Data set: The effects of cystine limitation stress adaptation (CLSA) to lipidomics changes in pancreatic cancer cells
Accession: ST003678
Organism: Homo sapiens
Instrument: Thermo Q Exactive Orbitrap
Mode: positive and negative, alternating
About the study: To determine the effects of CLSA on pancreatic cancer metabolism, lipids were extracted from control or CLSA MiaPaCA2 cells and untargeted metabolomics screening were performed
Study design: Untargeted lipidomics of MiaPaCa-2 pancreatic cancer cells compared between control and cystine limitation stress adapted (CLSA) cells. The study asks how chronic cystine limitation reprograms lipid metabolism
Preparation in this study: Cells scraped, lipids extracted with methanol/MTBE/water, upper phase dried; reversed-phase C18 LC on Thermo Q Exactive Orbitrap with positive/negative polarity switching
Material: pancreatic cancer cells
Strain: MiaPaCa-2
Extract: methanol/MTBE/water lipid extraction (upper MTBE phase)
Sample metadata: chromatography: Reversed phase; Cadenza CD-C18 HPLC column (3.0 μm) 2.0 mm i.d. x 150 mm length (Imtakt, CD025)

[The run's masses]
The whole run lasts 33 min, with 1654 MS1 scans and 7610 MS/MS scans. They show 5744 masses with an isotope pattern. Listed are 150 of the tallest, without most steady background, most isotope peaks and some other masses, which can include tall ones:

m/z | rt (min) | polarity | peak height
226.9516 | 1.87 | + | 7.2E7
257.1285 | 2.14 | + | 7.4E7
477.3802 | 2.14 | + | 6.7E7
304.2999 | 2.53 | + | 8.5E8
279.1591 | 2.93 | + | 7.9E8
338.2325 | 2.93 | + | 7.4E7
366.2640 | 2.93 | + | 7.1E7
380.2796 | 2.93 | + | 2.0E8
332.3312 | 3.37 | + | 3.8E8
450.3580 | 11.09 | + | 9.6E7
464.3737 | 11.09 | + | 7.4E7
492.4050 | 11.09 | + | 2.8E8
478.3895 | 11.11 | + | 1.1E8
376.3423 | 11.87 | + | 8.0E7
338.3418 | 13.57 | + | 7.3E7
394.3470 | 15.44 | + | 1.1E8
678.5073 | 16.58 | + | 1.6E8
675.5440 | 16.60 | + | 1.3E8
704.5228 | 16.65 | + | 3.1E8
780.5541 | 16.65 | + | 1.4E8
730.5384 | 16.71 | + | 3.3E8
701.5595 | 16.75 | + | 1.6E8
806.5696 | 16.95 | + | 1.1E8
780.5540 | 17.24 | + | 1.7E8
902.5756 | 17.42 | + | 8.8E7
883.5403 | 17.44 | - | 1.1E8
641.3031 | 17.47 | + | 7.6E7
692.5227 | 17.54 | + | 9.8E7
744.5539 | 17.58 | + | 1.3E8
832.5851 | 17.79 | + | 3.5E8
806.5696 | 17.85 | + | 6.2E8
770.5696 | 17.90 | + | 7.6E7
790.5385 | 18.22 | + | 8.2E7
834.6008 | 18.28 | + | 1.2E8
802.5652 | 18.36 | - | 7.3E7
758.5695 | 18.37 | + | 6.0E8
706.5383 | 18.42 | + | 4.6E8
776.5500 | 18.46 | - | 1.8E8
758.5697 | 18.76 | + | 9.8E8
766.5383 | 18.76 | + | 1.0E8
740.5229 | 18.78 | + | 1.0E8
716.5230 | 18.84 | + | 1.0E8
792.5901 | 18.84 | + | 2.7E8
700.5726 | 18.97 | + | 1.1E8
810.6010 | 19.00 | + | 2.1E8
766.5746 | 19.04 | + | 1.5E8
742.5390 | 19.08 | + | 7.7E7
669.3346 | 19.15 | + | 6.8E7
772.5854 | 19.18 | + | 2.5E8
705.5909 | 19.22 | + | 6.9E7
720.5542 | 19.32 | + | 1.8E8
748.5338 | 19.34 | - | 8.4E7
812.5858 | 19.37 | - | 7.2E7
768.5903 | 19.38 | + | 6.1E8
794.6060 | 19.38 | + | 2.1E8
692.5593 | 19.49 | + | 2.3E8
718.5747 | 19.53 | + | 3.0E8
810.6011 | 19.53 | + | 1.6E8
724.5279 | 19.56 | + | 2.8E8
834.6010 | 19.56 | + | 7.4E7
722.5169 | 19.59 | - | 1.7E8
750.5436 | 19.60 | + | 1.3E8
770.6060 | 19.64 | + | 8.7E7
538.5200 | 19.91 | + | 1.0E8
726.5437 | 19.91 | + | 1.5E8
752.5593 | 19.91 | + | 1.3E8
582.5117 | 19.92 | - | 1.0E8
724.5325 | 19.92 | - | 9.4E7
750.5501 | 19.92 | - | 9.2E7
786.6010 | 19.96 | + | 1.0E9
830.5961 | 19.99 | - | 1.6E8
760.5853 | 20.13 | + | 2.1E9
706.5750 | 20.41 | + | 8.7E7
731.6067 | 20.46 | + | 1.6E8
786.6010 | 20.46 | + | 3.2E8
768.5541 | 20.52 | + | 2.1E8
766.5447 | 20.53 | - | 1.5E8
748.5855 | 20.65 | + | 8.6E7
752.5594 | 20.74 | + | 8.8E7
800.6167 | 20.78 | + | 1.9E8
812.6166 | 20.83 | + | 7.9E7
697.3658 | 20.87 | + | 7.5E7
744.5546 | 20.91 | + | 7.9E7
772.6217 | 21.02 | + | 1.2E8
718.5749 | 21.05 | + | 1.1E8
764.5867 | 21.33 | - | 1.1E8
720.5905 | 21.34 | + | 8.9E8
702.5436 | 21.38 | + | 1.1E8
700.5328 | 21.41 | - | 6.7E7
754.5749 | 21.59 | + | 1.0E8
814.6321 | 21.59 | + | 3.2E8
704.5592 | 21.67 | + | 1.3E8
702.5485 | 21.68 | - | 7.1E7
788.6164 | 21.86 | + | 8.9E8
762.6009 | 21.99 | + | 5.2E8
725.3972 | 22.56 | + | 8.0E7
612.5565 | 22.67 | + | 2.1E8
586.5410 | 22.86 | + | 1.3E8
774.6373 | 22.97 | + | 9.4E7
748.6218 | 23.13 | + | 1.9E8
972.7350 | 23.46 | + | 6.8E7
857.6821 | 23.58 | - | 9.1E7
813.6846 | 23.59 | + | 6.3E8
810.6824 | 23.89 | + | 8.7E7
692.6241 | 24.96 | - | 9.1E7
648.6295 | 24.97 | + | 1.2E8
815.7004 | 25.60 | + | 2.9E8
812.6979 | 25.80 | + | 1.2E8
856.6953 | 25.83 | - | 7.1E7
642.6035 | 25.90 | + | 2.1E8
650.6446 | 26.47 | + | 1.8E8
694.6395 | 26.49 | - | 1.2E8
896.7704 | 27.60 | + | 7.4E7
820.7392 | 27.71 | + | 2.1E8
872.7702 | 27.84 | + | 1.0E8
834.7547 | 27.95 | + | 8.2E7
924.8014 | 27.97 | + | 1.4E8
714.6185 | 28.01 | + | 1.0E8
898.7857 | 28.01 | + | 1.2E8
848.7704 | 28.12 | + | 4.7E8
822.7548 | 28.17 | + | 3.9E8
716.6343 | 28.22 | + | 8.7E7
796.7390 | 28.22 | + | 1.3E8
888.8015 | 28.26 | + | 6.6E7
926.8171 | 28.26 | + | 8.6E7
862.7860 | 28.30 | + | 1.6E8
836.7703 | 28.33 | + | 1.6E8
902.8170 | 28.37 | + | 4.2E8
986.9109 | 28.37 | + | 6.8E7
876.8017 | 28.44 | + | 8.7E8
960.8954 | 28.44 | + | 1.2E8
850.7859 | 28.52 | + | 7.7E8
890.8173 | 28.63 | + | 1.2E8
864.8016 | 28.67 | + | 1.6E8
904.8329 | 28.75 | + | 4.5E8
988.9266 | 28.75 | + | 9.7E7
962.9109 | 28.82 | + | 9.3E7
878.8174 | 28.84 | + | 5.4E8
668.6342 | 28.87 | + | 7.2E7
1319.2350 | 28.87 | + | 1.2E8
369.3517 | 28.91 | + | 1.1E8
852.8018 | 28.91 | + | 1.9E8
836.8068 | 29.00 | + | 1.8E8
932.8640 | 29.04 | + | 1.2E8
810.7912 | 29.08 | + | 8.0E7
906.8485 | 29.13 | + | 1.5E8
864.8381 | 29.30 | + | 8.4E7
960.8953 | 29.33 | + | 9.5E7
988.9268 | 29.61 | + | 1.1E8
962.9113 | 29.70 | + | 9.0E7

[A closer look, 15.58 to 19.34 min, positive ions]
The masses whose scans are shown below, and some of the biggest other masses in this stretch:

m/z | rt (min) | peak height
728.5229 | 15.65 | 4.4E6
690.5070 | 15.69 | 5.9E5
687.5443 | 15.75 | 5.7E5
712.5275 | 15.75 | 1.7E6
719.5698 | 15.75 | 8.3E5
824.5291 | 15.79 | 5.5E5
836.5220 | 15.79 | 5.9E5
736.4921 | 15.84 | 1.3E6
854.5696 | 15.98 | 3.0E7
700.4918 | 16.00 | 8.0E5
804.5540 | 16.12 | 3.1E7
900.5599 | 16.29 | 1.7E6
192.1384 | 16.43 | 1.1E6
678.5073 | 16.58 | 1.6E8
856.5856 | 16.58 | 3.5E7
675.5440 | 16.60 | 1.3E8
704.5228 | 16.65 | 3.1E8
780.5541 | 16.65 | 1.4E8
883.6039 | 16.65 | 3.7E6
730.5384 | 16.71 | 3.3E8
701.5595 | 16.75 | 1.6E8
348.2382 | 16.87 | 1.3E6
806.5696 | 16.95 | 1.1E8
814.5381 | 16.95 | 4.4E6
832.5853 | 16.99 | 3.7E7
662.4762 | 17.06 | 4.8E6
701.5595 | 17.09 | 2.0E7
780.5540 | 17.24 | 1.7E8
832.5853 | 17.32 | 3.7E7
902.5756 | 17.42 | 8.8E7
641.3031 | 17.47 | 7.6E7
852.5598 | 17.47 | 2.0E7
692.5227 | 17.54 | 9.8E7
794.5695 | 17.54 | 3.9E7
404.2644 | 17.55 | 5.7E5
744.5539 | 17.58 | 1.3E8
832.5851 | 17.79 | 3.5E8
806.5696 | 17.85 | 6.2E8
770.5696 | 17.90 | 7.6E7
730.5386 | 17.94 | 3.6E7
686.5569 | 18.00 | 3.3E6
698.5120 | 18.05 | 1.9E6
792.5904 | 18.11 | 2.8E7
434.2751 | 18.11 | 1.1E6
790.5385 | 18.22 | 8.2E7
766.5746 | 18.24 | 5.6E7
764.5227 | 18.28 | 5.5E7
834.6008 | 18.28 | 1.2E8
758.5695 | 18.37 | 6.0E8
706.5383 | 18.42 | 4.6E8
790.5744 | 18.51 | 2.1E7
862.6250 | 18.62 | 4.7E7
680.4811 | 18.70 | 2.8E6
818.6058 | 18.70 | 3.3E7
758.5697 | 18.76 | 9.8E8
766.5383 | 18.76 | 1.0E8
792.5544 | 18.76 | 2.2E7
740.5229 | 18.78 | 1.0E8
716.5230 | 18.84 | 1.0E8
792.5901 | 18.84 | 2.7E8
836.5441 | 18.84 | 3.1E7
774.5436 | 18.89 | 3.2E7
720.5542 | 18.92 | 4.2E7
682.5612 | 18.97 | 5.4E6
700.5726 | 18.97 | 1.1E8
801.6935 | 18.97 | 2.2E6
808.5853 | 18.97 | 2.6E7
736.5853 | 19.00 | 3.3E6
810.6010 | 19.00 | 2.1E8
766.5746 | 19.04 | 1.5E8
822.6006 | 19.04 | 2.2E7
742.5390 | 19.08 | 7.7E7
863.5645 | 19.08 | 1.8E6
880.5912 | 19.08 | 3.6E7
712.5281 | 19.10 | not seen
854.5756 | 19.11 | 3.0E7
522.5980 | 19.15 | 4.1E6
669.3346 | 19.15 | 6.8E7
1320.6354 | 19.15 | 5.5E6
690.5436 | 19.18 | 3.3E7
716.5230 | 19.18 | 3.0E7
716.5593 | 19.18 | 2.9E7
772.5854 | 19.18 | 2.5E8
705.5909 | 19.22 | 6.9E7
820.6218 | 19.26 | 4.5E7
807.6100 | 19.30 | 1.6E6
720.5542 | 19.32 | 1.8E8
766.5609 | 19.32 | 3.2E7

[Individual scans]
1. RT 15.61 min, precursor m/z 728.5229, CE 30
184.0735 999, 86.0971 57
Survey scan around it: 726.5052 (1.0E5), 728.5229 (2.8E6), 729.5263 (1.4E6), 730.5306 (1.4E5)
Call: [M+H]+ of PC 32:3, C40H74NO8P. Estimated probability 0.97.
Annotated peaks: 184.0735 = C5H15NO4P+ | 86.0971 = C5H12N+

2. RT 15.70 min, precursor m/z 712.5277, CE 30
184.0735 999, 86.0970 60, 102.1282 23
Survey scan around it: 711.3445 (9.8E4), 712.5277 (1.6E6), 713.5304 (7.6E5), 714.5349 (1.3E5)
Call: ether phosphatidylcholine; PC O-32:4; C40H74NO7P; [M+H]+.
Annotated peaks: 184.0735 = C5H15NO4P+ | 86.0970 = C5H12N+

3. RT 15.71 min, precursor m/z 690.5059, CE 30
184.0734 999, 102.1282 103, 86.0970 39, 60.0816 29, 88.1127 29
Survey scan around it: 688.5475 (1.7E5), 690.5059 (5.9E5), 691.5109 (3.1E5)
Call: [M+H]+ of PC 29:1, C37H72NO8P (rule-based lipid annotation).
Annotated peaks: 184.0734 = C5H15NO4P+ | 102.1282 = C6H16N+

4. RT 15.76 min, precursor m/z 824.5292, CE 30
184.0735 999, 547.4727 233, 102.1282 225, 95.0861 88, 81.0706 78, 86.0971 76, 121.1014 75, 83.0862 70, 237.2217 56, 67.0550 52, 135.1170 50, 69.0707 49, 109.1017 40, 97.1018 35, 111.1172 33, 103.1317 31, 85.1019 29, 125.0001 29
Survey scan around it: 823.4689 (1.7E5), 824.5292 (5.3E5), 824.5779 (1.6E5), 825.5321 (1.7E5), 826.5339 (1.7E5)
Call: Fragments with one fitting formula: 135.1170 C10H15+, 121.1014 C9H13+, 102.1282 C6H16N+, 95.0861 C7H11+, 86.0971 C5H12N+, 83.0862 C6H11+, 81.0706 C6H9+, 67.0550 C5H7+. No confident formula. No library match.

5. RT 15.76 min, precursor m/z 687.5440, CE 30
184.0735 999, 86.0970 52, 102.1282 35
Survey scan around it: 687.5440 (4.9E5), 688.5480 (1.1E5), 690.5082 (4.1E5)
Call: Likely the lipid SM 33:2;O2 (C38H75N2O6P, [M+H]+). Estimated probability 0.83.
Annotated peaks: 184.0735 = C5H15NO4P+ | 86.0970 = C5H12N+

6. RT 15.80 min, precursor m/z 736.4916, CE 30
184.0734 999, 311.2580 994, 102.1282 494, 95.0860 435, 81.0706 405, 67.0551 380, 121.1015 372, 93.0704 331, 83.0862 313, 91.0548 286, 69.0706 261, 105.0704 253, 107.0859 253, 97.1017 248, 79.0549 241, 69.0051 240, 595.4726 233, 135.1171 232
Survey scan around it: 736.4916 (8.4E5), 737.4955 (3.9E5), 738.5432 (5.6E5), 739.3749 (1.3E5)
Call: The ion is C41H71NO8P+. Estimated probability 0.97. Class: Glycerophospholipids.
Annotated peaks: 595.4726 = C39H63O4+ | 311.2580 = C19H35O3+ | 184.0734 = C5H15NO4P+ | 135.1171 = C10H15+ | 121.1015 = C9H13+ | 107.0859 = C8H11+ | 105.0704 = C8H9+ | 102.1282 = C6H16N+ | 97.1017 = C7H13+ | 95.0860 = C7H11+ | 93.0704 = C7H9+ | 91.0548 = C7H7+ | 83.0862 = C6H11+ | 81.0706 = C6H9+ | 79.0549 = C6H7+ | 69.0706 = C5H9+ | 67.0551 = C5H7+

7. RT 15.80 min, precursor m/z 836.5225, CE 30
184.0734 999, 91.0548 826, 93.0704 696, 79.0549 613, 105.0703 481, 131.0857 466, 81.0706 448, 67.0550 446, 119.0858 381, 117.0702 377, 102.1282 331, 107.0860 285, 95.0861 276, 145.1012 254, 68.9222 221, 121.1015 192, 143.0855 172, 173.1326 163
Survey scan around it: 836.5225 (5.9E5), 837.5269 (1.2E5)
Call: The ion is C49H75NO8P+. Estimated probability 0.95.
Annotated peaks: 184.0734 = C5H15NO4P+ | 173.1326 = C13H17+ | 145.1012 = C11H13+ | 143.0855 = C11H11+ | 131.0857 = C10H11+ | 121.1015 = C9H13+ | 119.0858 = C9H11+ | 117.0702 = C9H9+ | 107.0860 = C8H11+ | 105.0703 = C8H9+ | 102.1282 = C6H16N+ | 95.0861 = C7H11+ | 93.0704 = C7H9+ | 91.0548 = C7H7+ | 81.0706 = C6H9+ | 79.0549 = C6H7+ | 67.0550 = C5H7+

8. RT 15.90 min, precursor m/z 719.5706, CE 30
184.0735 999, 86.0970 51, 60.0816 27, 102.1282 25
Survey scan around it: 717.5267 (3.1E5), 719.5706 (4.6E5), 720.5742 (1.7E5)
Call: Likely formula C39H79N2O7P ([M+H]+, ion C39H80N2O7P+). Estimated probability 0.91.
Annotated peaks: 184.0735 = C5H15NO4P+ | 86.0970 = C5H12N+

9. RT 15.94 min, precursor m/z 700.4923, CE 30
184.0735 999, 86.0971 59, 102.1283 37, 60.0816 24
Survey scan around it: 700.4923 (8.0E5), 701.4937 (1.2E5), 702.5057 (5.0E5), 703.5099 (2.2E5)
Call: [M+H]+ of PC 30:3, C38H70NO8P (rule-based lipid annotation).
Annotated peaks: 184.0735 = C5H15NO4P+ | 86.0971 = C5H12N+

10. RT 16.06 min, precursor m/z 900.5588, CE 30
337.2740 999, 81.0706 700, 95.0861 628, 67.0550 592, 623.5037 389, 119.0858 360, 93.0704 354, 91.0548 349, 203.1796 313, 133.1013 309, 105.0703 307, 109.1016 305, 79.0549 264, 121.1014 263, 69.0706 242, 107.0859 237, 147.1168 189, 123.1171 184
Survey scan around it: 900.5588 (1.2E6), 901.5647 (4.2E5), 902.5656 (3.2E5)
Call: Likely formula C47H79O13P ([M+NH4]+, ion C47H83NO13P+). Estimated probability 0.91. Class: Glycerophospholipids.
Annotated peaks: 337.2740 = C21H37O3+ | 203.1796 = C15H23+ | 147.1168 = C11H15+ | 133.1013 = C10H13+ | 123.1171 = C9H15+ | 121.1014 = C9H13+ | 119.0858 = C9H11+ | 109.1016 = C8H13+ | 107.0859 = C8H11+ | 105.0703 = C8H9+ | 95.0861 = C7H11+ | 93.0704 = C7H9+ | 91.0548 = C7H7+ | 81.0706 = C6H9+ | 79.0549 = C6H7+ | 69.0706 = C5H9+ | 67.0550 = C5H7+

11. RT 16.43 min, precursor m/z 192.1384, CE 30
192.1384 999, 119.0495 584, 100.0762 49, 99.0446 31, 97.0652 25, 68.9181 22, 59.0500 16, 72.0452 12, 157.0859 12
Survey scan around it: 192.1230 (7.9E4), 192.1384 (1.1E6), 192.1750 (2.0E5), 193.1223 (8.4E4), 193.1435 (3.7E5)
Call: Fragments with one fitting formula: 100.0762 C5H10NO+. No confident formula. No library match.

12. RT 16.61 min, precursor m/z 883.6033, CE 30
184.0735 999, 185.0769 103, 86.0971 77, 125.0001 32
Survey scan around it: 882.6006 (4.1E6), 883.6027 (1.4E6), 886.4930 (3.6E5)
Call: Likely the lipid PC 44:10 (C52H84NO8P, [M+H]+). The selected precursor is its M+1 isotope peak. Estimated probability 0.87.

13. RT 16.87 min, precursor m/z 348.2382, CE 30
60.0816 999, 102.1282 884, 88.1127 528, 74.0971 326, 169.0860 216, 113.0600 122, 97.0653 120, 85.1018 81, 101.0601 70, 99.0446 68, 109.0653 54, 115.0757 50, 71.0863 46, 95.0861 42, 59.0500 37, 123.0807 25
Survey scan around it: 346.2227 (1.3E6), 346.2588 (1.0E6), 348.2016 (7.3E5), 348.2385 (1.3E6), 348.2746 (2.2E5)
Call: Best ion formula, uncertain: C17H34NO6+. Estimated probability 0.85.
Annotated peaks: 169.0860 = C9H13O3+ | 115.0757 = C6H11O2+ | 113.0600 = C6H9O2+ | 109.0653 = C7H9O+ | 101.0601 = C5H9O2+ | 99.0446 = C5H7O2+ | 97.0653 = C6H9O+ | 95.0861 = C7H11+ | 85.1018 = C6H13+ | 71.0863 = C5H11+

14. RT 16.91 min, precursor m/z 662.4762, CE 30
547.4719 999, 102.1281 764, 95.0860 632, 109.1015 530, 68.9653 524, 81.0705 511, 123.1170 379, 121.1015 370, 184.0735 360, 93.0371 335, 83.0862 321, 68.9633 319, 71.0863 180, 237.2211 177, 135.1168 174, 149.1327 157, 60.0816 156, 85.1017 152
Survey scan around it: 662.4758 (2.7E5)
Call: Best ion formula, uncertain: C35H69NO8P+. Estimated probability 0.78. Class: Glycerophospholipids.
Annotated peaks: 237.2211 = C16H29O+ | 184.0735 = C5H15NO4P+ | 149.1327 = C11H17+ | 135.1168 = C10H15+ | 123.1170 = C9H15+ | 121.1015 = C9H13+ | 109.1015 = C8H13+ | 102.1281 = C6H16N+ | 95.0860 = C7H11+ | 85.1017 = C6H13+ | 83.0862 = C6H11+ | 81.0705 = C6H9+ | 71.0863 = C5H11+ | 60.0816 = C3H10N+

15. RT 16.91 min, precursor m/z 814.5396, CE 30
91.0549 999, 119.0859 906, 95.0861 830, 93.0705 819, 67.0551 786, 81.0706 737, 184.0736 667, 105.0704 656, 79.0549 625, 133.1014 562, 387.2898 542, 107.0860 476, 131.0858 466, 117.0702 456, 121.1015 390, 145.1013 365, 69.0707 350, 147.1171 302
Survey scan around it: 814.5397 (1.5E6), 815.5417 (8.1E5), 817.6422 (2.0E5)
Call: Best ion formula, uncertain: C45H78NNaO8P+. Estimated probability 0.86. Class: Glycerophospholipids. This ion alone may not settle the call.
Annotated peaks: 387.2898 = C25H39O3+ | 147.1171 = C11H15+ | 145.1013 = C11H13+ | 133.1014 = C10H13+ | 131.0858 = C10H11+ | 121.1015 = C9H13+ | 119.0859 = C9H11+ | 117.0702 = C9H9+ | 107.0860 = C8H11+ | 105.0704 = C8H9+ | 95.0861 = C7H11+ | 93.0705 = C7H9+ | 91.0549 = C7H7+ | 81.0706 = C6H9+ | 79.0549 = C6H7+ | 69.0707 = C5H9+ | 67.0551 = C5H7+

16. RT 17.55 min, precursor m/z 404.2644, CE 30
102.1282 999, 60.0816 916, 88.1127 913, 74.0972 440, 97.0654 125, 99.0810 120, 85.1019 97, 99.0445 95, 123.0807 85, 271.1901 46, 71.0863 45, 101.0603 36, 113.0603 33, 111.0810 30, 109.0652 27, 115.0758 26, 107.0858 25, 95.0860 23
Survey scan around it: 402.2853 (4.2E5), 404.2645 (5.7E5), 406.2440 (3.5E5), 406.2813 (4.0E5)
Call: Best ion formula, uncertain: C20H38NO7+. The call may need more than this one scan. Estimated probability 0.59.
Annotated peaks: 271.1901 = C15H27O4+ | 123.0807 = C8H11O+ | 99.0810 = C6H11O+ | 99.0445 = C5H7O2+ | 97.0654 = C6H9O+ | 85.1019 = C6H13+ | 71.0863 = C5H11+

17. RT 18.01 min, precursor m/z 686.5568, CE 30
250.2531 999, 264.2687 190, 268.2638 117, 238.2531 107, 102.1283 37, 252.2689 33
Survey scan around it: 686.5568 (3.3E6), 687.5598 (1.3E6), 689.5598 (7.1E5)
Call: Likely formula C39H75NO8 ([M+H]+, ion C39H76NO8+). Estimated probability 0.96.
Annotated peaks: 268.2638 = C17H34NO+ | 264.2687 = C18H34N+ | 250.2531 = C17H32N+ | 238.2531 = C16H32N+

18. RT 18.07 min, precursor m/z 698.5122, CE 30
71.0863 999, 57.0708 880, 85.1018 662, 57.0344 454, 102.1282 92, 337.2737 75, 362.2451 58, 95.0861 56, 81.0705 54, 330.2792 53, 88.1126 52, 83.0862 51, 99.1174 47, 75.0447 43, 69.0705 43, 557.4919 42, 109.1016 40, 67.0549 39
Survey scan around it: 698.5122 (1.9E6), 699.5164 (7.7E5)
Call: Tentatively the lipid PC O-29:1 (C37H74NO7P, [M+Na]+). This ion alone may not settle the call. Estimated probability 0.68.
Annotated peaks: 557.4919 = C35H66NaO3+ | 337.2737 = C21H37O3+ | 330.2792 = C22H36NO+ | 109.1016 = C8H13+ | 102.1282 = C6H16N+ | 99.1174 = C7H15+ | 95.0861 = C7H11+ | 88.1126 = C5H14N+ | 85.1018 = C6H13+ | 83.0862 = C6H11+ | 81.0705 = C6H9+ | 75.0447 = C3H7O2+ | 71.0863 = C5H11+ | 69.0705 = C5H9+ | 57.0708 = C4H9+ | 57.0344 = C3H5O+

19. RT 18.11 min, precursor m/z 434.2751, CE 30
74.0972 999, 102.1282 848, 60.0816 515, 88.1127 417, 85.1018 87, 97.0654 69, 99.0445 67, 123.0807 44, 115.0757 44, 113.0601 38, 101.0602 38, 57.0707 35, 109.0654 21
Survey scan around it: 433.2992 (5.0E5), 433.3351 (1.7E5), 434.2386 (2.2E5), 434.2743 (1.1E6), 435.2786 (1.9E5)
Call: Fragments with one fitting formula: 102.1282 C6H16N+, 99.0445 C5H7O2+, 97.0654 C6H9O+, 88.1127 C5H14N+, 85.1018 C6H13+, 74.0972 C4H12N+. No confident formula. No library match.

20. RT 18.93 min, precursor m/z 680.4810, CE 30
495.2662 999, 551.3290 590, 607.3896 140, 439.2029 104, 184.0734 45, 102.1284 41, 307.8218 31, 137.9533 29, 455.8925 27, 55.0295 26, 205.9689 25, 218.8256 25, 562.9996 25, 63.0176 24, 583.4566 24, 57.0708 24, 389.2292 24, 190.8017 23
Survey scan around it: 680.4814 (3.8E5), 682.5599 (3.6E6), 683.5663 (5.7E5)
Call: [M+NH4]+ of C42H63O4P; best candidate, uncertain: Tris(2,4-di-tert-butylphenyl)phosphate, CC(C)(C)c1ccc(OP(=O)(Oc2ccc(C(C)(C)C)cc2C(C)(C)C)Oc2ccc(C(C)(C)C)cc2C(C)(C)C)c(C(C)(C)C)c1. Estimated probability 0.62.
Annotated peaks: 607.3896 = C38H56O4P+ | 551.3290 = C34H48O4P+ | 495.2662 = C30H40O4P+ | 439.2029 = C26H32O4P+ | 184.0734 = C5H15NO4P+
Ranked candidates for C42H63O4P [M+NH4]+: Tris(2,4-di-tert-butylphenyl)phosphate, CC(C)(C)c1ccc(OP(=O)(Oc2ccc(C(C)(C)C)cc2C(C)(C)C)Oc2ccc(C(C)(C)C)cc2C(C)(C)C)c(C(C)(C)C)c1 0.62 | not listed 0.38

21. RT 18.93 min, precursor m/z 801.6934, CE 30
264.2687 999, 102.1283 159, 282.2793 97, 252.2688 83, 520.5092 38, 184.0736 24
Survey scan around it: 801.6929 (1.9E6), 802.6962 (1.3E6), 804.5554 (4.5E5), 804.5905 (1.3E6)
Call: Tentatively the lipid HexCer 40:1;O2 (C46H89NO8, [M+NH4]+). Estimated probability 0.65.
Annotated peaks: 282.2793 = C18H36NO+ | 264.2687 = C18H34N+ | 252.2688 = C17H34N+ | 102.1283 = C6H16N+

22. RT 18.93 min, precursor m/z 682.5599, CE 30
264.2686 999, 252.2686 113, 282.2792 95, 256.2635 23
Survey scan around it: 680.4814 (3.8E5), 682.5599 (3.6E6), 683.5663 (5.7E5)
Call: Likely the lipid HexCer 34:1;O2 (C40H77NO8, [M+H-H2O]+). Estimated probability 0.81.
Annotated peaks: 282.2792 = C18H36NO+ | 264.2686 = C18H34N+ | 252.2686 = C17H34N+

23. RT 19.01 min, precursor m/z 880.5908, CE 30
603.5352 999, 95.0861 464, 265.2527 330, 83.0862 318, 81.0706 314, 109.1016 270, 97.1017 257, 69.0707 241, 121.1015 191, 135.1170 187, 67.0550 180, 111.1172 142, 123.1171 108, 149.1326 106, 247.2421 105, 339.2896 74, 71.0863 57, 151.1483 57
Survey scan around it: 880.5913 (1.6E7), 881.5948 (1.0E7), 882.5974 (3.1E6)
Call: Fragments are those of a phosphatidylinositol. Mass fits PI 36:2, C45H83O13P, as [M+NH4]+.
Annotated peaks: 603.5352 = C39H71O4+ | 339.2896 = C21H39O3+ | 265.2527 = C18H33O+ | 247.2421 = C18H31+ | 151.1483 = C11H19+ | 149.1326 = C11H17+ | 135.1170 = C10H15+ | 123.1171 = C9H15+ | 121.1015 = C9H13+ | 111.1172 = C8H15+ | 109.1016 = C8H13+ | 97.1017 = C7H13+ | 95.0861 = C7H11+ | 83.0862 = C6H11+ | 81.0706 = C6H9+ | 71.0863 = C5H11+ | 69.0707 = C5H9+ | 67.0550 = C5H7+

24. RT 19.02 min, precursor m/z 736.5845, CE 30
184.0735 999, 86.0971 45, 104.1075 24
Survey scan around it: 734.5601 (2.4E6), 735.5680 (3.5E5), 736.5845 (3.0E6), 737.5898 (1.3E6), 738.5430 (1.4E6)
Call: Tentatively the lipid PC O-32:0;O (C40H82NO8P, [M+H]+). Estimated probability 0.80.
Annotated peaks: 184.0735 = C5H15NO4P+ | 86.0971 = C5H12N+

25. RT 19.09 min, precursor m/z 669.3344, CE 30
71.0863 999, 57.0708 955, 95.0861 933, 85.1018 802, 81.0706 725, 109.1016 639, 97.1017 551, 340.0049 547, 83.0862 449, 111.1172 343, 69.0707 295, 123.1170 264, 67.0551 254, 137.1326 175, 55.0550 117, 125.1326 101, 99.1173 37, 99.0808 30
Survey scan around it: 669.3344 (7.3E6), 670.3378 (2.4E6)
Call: Fragments with one fitting formula: 137.1326 C10H17+, 125.1326 C9H17+, 123.1170 C9H15+, 111.1172 C8H15+, 109.1016 C8H13+, 97.1017 C7H13+, 95.0861 C7H11+, 85.1018 C6H13+, 83.0862 C6H11+, 81.0706 C6H9+, 71.0863 C5H11+, 69.0707 C5H9+, 55.0550 C4H7+. No confident formula. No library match.

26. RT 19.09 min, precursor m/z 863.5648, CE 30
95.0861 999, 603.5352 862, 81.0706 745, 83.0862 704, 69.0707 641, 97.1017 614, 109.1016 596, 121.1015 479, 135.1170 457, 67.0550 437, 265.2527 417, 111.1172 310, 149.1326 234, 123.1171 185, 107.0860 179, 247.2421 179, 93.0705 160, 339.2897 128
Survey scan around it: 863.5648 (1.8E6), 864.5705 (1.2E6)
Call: Appears at about the same time as scan 23, and the two masses fit one molecule, C45H83O13P, as [M+NH4]+ there and [M+H]+ here. That would make the ion C45H84O13P+.
Annotated peaks: 603.5352 = C39H71O4+ | 339.2897 = C21H39O3+ | 265.2527 = C18H33O+ | 247.2421 = C18H31+ | 149.1326 = C11H17+ | 135.1170 = C10H15+ | 123.1171 = C9H15+ | 121.1015 = C9H13+ | 111.1172 = C8H15+ | 109.1016 = C8H13+ | 107.0860 = C8H11+ | 97.1017 = C7H13+ | 95.0861 = C7H11+ | 93.0705 = C7H9+ | 83.0862 = C6H11+ | 81.0706 = C6H9+ | 69.0707 = C5H9+ | 67.0550 = C5H7+

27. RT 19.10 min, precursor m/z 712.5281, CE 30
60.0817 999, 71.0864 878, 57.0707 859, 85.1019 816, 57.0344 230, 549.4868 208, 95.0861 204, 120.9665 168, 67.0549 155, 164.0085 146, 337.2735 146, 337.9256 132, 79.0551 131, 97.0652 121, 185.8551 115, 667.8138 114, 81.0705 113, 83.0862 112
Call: Best ion formula, uncertain: C38H76NNaO7P+. Estimated probability 0.89. Class: Glycerophospholipids. This ion alone may not settle the call.
Annotated peaks: 337.2735 = C21H37O3+ | 164.0085 = C2H8NNaO4P+ | 97.0652 = C6H9O+ | 95.0861 = C7H11+ | 85.1019 = C6H13+ | 83.0862 = C6H11+ | 81.0705 = C6H9+ | 79.0551 = C6H7+ | 71.0864 = C5H11+ | 67.0549 = C5H7+ | 60.0817 = C3H10N+ | 57.0707 = C4H9+ | 57.0344 = C3H5O+

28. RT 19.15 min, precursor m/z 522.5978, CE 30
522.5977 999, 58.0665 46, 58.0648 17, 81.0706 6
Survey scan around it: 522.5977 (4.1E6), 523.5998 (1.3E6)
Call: The ion is C36H76N+.

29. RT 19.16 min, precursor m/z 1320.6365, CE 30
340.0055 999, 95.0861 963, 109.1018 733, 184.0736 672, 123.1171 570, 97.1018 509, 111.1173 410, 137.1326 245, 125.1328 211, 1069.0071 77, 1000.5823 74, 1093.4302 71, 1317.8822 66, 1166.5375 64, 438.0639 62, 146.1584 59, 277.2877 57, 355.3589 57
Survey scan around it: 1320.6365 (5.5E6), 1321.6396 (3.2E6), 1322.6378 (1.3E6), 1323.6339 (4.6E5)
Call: Fragments with one fitting formula: 137.1326 C10H17+, 125.1328 C9H17+, 123.1171 C9H15+, 111.1173 C8H15+, 109.1018 C8H13+, 97.1018 C7H13+, 95.0861 C7H11+. No confident formula. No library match.

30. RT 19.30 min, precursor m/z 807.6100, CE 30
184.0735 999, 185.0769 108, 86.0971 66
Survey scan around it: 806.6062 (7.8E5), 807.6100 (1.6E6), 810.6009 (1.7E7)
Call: Best ion formula, uncertain: C47H85NO7P+.

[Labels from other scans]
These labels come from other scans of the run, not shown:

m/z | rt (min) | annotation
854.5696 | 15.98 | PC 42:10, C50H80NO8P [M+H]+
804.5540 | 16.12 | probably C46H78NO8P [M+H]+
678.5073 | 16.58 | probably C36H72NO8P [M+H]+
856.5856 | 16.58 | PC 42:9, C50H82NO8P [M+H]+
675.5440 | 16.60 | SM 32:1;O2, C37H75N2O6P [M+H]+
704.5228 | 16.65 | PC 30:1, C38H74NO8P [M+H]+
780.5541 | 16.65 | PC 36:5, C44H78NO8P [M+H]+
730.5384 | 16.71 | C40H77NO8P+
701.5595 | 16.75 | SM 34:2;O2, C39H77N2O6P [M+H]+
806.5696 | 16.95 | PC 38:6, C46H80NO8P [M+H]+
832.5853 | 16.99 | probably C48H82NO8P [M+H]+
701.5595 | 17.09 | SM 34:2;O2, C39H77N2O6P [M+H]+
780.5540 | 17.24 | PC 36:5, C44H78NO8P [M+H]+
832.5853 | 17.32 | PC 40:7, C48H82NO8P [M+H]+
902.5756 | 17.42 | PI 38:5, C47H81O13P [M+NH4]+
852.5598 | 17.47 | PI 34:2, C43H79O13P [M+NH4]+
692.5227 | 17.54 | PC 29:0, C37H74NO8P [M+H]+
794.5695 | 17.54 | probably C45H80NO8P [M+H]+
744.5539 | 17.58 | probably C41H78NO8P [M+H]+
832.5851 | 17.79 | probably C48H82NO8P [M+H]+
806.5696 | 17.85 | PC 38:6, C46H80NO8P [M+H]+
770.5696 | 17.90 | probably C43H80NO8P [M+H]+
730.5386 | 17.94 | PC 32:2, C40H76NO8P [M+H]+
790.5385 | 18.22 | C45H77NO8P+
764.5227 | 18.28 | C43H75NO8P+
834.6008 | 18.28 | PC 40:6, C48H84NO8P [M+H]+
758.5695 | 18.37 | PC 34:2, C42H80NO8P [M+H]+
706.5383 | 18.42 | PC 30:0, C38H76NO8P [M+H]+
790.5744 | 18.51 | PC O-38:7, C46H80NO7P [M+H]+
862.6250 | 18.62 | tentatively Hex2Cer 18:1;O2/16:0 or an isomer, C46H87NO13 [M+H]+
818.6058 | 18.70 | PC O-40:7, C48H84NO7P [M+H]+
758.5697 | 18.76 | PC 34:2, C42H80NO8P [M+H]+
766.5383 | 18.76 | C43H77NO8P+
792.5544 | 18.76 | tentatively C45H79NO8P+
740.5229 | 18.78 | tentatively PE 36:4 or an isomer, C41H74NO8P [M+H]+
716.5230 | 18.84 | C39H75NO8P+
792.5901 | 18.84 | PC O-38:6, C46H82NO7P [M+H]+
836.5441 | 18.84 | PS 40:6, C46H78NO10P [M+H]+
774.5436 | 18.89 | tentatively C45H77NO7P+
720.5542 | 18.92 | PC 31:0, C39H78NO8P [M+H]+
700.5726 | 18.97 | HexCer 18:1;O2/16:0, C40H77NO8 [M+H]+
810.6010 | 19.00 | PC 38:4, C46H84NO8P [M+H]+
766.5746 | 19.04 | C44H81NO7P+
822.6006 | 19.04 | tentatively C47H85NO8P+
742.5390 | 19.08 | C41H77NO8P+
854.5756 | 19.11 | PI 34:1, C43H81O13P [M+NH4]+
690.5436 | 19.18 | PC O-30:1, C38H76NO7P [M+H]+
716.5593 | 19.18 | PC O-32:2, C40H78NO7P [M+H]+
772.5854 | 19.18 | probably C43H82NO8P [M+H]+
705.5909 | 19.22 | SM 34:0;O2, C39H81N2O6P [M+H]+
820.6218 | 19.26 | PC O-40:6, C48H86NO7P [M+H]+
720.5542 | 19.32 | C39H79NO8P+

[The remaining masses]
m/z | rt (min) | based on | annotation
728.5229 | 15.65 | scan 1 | PC 32:3, C40H74NO8P [M+H]+
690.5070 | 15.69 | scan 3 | PC 29:1, C37H72NO8P [M+H]+
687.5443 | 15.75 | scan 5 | likely SM 33:2;O2, C38H75N2O6P [M+H]+
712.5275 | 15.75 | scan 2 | PC O-32:4, C40H74NO7P [M+H]+
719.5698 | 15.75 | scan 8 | probably C39H79N2O7P [M+H]+
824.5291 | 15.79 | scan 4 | unknown
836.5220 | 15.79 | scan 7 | C49H75NO8P+
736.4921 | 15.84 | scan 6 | C41H71NO8P+
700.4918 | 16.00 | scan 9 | PC 30:3, C38H70NO8P [M+H]+
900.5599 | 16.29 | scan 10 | probably C47H79O13P [M+NH4]+
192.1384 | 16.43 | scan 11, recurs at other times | unknown (perhaps background, or a peak's tail)
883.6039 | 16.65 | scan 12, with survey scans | probably an isotope peak of 882.6003
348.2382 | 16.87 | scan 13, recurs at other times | tentatively C17H34NO6+ (perhaps background, or a peak's tail)
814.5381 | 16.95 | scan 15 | tentatively C45H78NNaO8P+
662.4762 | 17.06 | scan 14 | tentatively C35H69NO8P+
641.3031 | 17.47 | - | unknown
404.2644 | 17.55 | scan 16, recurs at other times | tentatively C20H38NO7+ (perhaps background, or a peak's tail)
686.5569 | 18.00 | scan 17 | probably C39H75NO8 [M+H]+
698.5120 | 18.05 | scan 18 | tentatively PC O-29:1, C37H74NO7P [M+Na]+
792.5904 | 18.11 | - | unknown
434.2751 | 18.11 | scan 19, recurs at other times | unknown (perhaps background, or a peak's tail)
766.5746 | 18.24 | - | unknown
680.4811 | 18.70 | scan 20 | tentatively Tris(2,4-di-tert-butylphenyl)phosphate, C42H63O4P [M+NH4]+, usually a lab contaminant
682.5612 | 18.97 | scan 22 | likely HexCer 34:1;O2, C40H77NO8 [M+H-H2O]+
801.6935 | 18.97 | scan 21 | tentatively HexCer 40:1;O2, C46H89NO8 [M+NH4]+
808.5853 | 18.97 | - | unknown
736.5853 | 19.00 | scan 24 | tentatively PC O-32:0;O, C40H82NO8P [M+H]+
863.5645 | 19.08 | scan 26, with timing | probably [M+H]+ of the molecule that gives 880.5912 (PI 36:2)
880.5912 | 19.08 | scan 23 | PI 36:2, C45H83O13P [M+NH4]+
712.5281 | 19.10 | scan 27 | tentatively C38H76NNaO7P+ (not in the survey scan, so doubtful)
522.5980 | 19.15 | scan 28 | probably C36H76N+
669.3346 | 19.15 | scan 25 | unknown
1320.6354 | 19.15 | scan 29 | unknown
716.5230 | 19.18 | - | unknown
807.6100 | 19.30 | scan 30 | perhaps an isotope peak of C47H85NO7P+
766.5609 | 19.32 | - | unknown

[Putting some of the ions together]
- At 19.08 min, 2 masses probably come from one molecule, PI 36:2 (C45H83O13P): 880.5912 [M+NH4]+ and 863.5645 [M+H]+.